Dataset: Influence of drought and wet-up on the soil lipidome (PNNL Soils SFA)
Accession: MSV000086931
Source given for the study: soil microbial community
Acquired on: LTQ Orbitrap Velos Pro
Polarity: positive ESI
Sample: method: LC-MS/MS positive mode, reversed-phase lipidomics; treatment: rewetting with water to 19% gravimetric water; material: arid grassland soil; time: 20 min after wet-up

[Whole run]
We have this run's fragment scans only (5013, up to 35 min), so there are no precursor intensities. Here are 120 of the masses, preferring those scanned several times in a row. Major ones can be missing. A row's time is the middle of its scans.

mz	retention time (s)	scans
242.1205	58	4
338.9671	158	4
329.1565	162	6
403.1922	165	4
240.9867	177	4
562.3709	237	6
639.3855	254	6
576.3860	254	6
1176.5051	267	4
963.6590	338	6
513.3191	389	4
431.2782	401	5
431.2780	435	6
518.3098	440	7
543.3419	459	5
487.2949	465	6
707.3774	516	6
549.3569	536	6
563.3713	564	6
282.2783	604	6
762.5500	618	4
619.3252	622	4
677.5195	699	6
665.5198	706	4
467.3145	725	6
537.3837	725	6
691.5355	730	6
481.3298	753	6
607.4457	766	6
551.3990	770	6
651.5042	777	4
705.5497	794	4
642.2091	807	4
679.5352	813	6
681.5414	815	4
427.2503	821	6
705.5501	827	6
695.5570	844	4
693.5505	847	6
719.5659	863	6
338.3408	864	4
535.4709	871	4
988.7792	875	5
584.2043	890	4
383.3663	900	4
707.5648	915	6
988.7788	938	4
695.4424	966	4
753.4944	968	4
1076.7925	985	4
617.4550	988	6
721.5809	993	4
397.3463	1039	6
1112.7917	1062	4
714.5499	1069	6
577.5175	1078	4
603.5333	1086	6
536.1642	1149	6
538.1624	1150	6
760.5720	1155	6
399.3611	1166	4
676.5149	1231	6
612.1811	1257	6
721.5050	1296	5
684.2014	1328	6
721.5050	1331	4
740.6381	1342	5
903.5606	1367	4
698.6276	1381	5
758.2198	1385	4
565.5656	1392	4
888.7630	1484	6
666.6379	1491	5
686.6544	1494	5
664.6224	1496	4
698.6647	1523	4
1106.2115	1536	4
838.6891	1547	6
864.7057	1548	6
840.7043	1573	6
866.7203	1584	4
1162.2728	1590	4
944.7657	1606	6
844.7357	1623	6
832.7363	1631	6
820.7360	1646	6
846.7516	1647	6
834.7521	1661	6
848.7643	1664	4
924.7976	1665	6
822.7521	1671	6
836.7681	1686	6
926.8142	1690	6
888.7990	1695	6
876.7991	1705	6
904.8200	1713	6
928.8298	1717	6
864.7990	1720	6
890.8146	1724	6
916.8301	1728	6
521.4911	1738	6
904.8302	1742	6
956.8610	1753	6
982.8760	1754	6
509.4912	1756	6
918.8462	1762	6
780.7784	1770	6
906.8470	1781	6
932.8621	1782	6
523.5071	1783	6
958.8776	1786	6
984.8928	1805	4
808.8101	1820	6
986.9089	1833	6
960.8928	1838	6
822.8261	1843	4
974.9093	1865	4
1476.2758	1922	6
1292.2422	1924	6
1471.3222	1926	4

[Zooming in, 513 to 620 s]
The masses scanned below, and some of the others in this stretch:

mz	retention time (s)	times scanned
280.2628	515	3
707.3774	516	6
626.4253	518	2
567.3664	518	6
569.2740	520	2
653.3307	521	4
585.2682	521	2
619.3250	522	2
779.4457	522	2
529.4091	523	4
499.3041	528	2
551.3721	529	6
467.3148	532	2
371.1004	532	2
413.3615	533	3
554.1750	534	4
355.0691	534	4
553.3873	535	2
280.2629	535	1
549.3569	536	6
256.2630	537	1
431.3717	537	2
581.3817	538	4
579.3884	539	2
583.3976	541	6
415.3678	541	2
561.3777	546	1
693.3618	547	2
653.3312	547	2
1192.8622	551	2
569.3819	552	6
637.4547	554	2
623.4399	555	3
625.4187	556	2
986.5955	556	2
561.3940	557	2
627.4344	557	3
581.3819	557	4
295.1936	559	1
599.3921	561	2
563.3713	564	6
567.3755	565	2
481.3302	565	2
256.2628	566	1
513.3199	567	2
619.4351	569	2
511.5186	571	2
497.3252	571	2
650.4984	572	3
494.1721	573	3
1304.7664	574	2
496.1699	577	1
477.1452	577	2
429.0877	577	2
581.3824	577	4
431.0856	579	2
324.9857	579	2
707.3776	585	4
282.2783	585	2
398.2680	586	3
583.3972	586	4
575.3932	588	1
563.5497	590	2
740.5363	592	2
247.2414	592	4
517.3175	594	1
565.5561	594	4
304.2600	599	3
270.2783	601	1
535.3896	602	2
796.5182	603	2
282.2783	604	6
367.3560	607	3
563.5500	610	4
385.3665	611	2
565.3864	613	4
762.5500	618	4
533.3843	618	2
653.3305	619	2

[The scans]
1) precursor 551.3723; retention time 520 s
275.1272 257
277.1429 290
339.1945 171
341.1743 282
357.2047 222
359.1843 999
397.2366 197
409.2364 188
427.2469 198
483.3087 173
Tentative composition C35H51O5+. Estimated probability 0.76.

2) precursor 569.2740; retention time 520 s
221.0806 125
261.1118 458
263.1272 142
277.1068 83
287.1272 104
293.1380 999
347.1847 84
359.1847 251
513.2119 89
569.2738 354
Candidate ion formulas, none certain: C32H41O9+ 0.41. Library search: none.

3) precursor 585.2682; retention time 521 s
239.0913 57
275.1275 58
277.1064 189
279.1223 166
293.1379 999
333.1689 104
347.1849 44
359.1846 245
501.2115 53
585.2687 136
Precursor ion composition C32H41O10+; no structure assigned.

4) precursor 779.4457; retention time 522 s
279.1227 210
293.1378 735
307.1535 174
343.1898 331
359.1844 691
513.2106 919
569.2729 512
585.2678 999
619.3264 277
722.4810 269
No confident formula. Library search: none.

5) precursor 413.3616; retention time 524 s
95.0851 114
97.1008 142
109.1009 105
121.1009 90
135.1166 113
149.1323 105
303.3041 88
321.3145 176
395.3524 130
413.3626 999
Lipid MG 22:1 (C25H48O4, [M+H]+); chains and positions are not fixed. Estimated probability 0.92.

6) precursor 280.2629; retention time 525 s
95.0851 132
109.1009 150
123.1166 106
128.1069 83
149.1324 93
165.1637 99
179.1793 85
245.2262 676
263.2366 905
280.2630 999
Peaks explained: 263.2366 C18H31O+, 245.2262 C18H29+, 109.1009 C8H13+, 95.0851 C7H11+. Composition C18H34NO+; not identified further. Estimated probability 1.00.

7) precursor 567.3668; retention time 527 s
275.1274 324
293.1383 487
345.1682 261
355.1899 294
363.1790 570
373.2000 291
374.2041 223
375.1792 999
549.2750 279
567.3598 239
Assigned ions: 375.1792 C21H27O6+, 373.2000 C22H29O5+, 363.1790 C20H27O6+, 355.1899 C22H27O4+, 293.1383 C16H21O5+, 275.1274 C16H19O4+. Composition C35H51O6+; not identified further. Estimated probability 0.91.

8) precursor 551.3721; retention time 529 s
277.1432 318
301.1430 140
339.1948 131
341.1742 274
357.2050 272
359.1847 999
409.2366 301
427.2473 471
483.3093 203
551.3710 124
Tentative composition C35H51O5+. Estimated probability 0.76.

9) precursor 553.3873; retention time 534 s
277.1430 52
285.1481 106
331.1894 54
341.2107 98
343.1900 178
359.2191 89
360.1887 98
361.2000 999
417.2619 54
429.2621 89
Assigned ions: 361.2000 C21H29O5+, 343.1900 C21H27O4+, 341.2107 C22H29O3+, 285.1481 C18H21O3+. Ion C35H53O5+, likely [M+H]+ of C35H52O5; structure open. Estimated probability 0.95. Likely class: Prenol lipids.
Ranked candidates for C35H52O5 [M+H]+:
  CC(C)=CCCC(C)=CCC12CC3CC(C(C)(C)O)C(CC=C(C)C)(C1=O)C(=O)C(C(=O)C(C)C)(C2=O)C3(C)C 0.14
  none of these 0.86

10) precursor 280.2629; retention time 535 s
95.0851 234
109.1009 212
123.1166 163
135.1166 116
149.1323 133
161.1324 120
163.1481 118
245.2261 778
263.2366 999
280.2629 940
Composition C18H34NO+; not identified further. Estimated probability 1.00.

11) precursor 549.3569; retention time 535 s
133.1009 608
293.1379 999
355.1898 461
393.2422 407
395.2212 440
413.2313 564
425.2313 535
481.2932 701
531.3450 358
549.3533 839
Fragments: 481.2932 C30H41O5+, 425.2313 C26H33O5+, 413.2313 C25H33O5+, 355.1898 C22H27O4+, 293.1379 C16H21O5+, 133.1009 C10H13+. The ion is best explained as C35H49O5+.

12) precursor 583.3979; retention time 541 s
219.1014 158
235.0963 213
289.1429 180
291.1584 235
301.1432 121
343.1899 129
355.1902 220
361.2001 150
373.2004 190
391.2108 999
Ion C36H55O6+, likely [M+H]+ of C36H54O6; structure open. Estimated probability 0.91.

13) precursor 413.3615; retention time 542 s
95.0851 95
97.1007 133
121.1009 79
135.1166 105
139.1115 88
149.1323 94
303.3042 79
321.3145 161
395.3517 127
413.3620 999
Lipid MG 22:1 (C25H48O4, [M+H]+); chains and positions are not fixed. Estimated probability 0.92.

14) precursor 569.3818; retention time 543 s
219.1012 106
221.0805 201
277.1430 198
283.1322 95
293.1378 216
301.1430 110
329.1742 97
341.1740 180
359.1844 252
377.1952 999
Ion C35H53O6+, likely [M+H]+ of C35H52O6; structure open. Estimated probability 0.97.

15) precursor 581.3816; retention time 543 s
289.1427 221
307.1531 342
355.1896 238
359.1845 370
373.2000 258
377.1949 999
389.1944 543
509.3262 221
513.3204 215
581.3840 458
Tentative composition C36H53O6+. Estimated probability 0.88.

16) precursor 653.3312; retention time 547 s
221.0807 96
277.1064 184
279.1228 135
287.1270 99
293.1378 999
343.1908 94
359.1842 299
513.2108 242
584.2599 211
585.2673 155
Mass differences fit C5H8 to 585.2673. Candidate ion formulas, none certain: C32H54NaO10S+ 0.12. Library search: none.

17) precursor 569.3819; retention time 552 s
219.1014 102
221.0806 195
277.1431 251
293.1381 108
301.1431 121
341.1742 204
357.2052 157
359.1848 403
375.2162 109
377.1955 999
Ion C35H53O6+, likely [M+H]+ of C35H52O6; structure open. Estimated probability 0.97.

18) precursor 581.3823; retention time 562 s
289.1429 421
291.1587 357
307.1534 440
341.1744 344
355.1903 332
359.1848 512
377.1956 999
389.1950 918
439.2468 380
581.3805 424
Tentative composition C36H53O6+. Estimated probability 0.88.

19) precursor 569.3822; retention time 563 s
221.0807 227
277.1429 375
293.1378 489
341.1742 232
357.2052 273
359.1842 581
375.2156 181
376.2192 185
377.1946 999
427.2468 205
Fragment formulas: 377.1946 C21H29O6+, 359.1842 C21H27O5+, 357.2052 C22H29O4+, 341.1742 C21H25O4+, 293.1378 C16H21O5+, 277.1429 C16H21O4+. Ion C35H53O6+, likely [M+H]+ of C35H52O6; structure open. Estimated probability 0.95.

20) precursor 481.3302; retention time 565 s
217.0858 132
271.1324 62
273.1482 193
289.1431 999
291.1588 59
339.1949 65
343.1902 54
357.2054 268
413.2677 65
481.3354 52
C31H45O4+ fits the precursor's mass; [M+H]+ of C31H44O4. Structure not assigned.

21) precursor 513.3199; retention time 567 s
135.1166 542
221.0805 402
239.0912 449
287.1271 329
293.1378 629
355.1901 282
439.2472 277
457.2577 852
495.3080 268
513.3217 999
Composition C31H45O6+; not identified further. Estimated probability 0.99.

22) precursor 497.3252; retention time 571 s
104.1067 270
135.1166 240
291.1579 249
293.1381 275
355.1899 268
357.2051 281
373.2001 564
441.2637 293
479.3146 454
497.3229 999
Composition C31H45O5+; not identified further. Estimated probability 0.92.

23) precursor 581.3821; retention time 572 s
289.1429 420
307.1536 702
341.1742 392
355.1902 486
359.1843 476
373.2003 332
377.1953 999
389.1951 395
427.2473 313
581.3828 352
Tentative composition C36H53O6+. Estimated probability 0.88.

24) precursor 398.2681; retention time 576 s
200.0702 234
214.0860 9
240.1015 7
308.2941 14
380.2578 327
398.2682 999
Assigned product ions: 380.2578 C25H34NO2+, 200.0702 C12H10NO2+. Ion C25H36NO3+, likely [M+H]+ of C25H35NO3; structure open. Estimated probability 0.98.

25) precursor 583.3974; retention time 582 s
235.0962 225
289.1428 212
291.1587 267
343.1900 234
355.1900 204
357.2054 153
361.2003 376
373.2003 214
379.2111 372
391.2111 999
Assigned ions: 391.2111 C22H31O6+, 379.2111 C21H31O6+, 361.2003 C21H29O5+, 291.1587 C17H23O4+. Ion C36H55O6+, likely [M+H]+ of C36H54O6; structure open. Estimated probability 0.90.

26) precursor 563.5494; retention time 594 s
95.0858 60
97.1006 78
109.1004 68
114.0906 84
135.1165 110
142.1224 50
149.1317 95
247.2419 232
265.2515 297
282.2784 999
Assigned product ions: 282.2784 C18H36NO+, 265.2515 C18H33O+, 247.2419 C18H31+, 135.1165 C10H15+. Composition C36H71N2O2+; not identified further. Estimated probability 1.00. Likely class: Fatty Acyls.

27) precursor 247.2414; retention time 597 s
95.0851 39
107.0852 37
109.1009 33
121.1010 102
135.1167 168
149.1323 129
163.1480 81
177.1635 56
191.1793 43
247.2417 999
Composition C18H31+; not identified further. Estimated probability 1.00.

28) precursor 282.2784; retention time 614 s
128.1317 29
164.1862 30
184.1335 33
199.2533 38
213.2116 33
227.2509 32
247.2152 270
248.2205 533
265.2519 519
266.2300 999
Mass differences fit NH3 to 265.2519. Tentative composition C18H36NO+. Much of the strong signal is not assigned to this ion.

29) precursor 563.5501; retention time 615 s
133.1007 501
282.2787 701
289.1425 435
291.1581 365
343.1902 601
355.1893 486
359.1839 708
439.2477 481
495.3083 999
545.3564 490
Tentative composition C36H71N2O2+. A better scan would help confirm this. Much of the strong signal is not assigned to this ion.

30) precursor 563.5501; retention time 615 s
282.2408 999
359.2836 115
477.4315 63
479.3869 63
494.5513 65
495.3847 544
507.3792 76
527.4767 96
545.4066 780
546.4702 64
Tentative composition C36H71N2O2+. A better scan would help confirm this. Much of the strong signal is not assigned to this ion.

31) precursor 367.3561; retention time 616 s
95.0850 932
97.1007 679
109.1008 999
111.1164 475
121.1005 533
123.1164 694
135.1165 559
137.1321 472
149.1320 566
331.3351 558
Mass differences fit 2 H2O to 331.3351. Fragments: 123.1164 C9H15+, 109.1008 C8H13+, 95.0850 C7H11+. A weak lead: FA 24:1, C24H46O2, [M+H]+. Estimated probability 0.52.

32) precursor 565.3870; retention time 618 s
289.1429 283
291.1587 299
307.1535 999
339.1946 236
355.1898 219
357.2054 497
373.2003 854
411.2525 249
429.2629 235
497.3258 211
Mass differences fit C5H8 to 497.3258. Tentative composition C36H53O5+. Estimated probability 0.88. Likely class: Prenol lipids.

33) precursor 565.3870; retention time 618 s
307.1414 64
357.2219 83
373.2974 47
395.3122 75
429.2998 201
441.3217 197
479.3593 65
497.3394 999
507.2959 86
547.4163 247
Tentative composition C36H53O5+. A better scan would help confirm this. Estimated probability 0.87.

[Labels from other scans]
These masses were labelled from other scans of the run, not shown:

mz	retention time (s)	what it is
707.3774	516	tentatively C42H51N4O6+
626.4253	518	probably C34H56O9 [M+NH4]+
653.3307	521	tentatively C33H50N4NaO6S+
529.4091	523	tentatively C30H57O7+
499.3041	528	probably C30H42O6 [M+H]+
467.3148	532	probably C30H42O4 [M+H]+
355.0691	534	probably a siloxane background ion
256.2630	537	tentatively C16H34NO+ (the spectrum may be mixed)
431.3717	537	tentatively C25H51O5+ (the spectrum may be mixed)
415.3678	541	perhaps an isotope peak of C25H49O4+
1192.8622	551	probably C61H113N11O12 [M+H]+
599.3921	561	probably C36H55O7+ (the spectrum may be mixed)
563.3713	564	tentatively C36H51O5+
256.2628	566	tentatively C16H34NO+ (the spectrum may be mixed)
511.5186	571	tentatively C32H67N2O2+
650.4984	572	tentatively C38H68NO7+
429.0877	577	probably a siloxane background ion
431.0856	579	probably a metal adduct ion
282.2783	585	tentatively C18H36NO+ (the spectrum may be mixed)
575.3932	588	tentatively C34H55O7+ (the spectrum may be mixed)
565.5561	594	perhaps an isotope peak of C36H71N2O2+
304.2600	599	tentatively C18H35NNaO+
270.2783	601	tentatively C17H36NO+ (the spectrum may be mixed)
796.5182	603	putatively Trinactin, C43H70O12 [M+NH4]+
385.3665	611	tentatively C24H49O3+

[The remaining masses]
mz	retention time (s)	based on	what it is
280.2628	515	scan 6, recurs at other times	C18H34NO+ (perhaps background, or a peak's tail)
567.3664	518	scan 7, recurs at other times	C35H51O6+ (perhaps background, or a peak's tail)
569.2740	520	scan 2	unlabelled
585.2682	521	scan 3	C32H41O10+
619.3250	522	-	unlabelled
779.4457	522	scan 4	unlabelled
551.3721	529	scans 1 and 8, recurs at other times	tentatively C35H51O5+ (perhaps background, or a peak's tail)
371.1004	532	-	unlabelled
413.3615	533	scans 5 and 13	MG 22:1, C25H48O4 [M+H]+
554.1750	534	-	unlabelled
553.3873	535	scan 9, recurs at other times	probably C35H52O5 [M+H]+ (perhaps background, or a peak's tail)
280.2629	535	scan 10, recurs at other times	C18H34NO+ (perhaps background, or a peak's tail)
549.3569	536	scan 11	C35H49O5+
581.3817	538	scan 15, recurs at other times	tentatively C36H53O6+ (perhaps background, or a peak's tail)
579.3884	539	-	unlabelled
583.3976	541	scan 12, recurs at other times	probably C36H54O6 [M+H]+ (perhaps background, or a peak's tail)
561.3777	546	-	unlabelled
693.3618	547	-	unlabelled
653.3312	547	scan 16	unlabelled
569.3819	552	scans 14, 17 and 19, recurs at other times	probably C35H52O6 [M+H]+ (perhaps background, or a peak's tail)
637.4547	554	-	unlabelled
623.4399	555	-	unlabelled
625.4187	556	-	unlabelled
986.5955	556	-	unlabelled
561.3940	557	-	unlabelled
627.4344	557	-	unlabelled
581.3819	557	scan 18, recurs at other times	tentatively C36H53O6+ (perhaps background, or a peak's tail)
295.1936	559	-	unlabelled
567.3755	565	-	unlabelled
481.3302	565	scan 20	probably C31H44O4 [M+H]+
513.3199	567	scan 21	C31H45O6+
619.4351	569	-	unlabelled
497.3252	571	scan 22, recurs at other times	C31H45O5+ (perhaps background, or a peak's tail)
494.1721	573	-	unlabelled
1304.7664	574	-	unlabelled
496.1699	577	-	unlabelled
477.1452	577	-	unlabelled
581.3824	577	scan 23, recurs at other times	tentatively C36H53O6+ (perhaps background, or a peak's tail)
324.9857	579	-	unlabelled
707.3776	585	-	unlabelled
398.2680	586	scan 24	probably C25H35NO3 [M+H]+
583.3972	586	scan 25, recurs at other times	probably C36H54O6 [M+H]+ (perhaps background, or a peak's tail)
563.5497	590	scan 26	C36H71N2O2+
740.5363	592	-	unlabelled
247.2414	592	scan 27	C18H31+
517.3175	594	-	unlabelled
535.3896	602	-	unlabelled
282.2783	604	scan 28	tentatively C18H36NO+ (the spectrum may be mixed)
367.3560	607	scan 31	tentatively FA 24:1, C24H46O2 [M+H]+
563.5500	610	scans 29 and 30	tentatively C36H71N2O2+ (the spectrum may be mixed)
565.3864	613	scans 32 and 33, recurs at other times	tentatively C36H53O5+ (perhaps background, or a peak's tail)
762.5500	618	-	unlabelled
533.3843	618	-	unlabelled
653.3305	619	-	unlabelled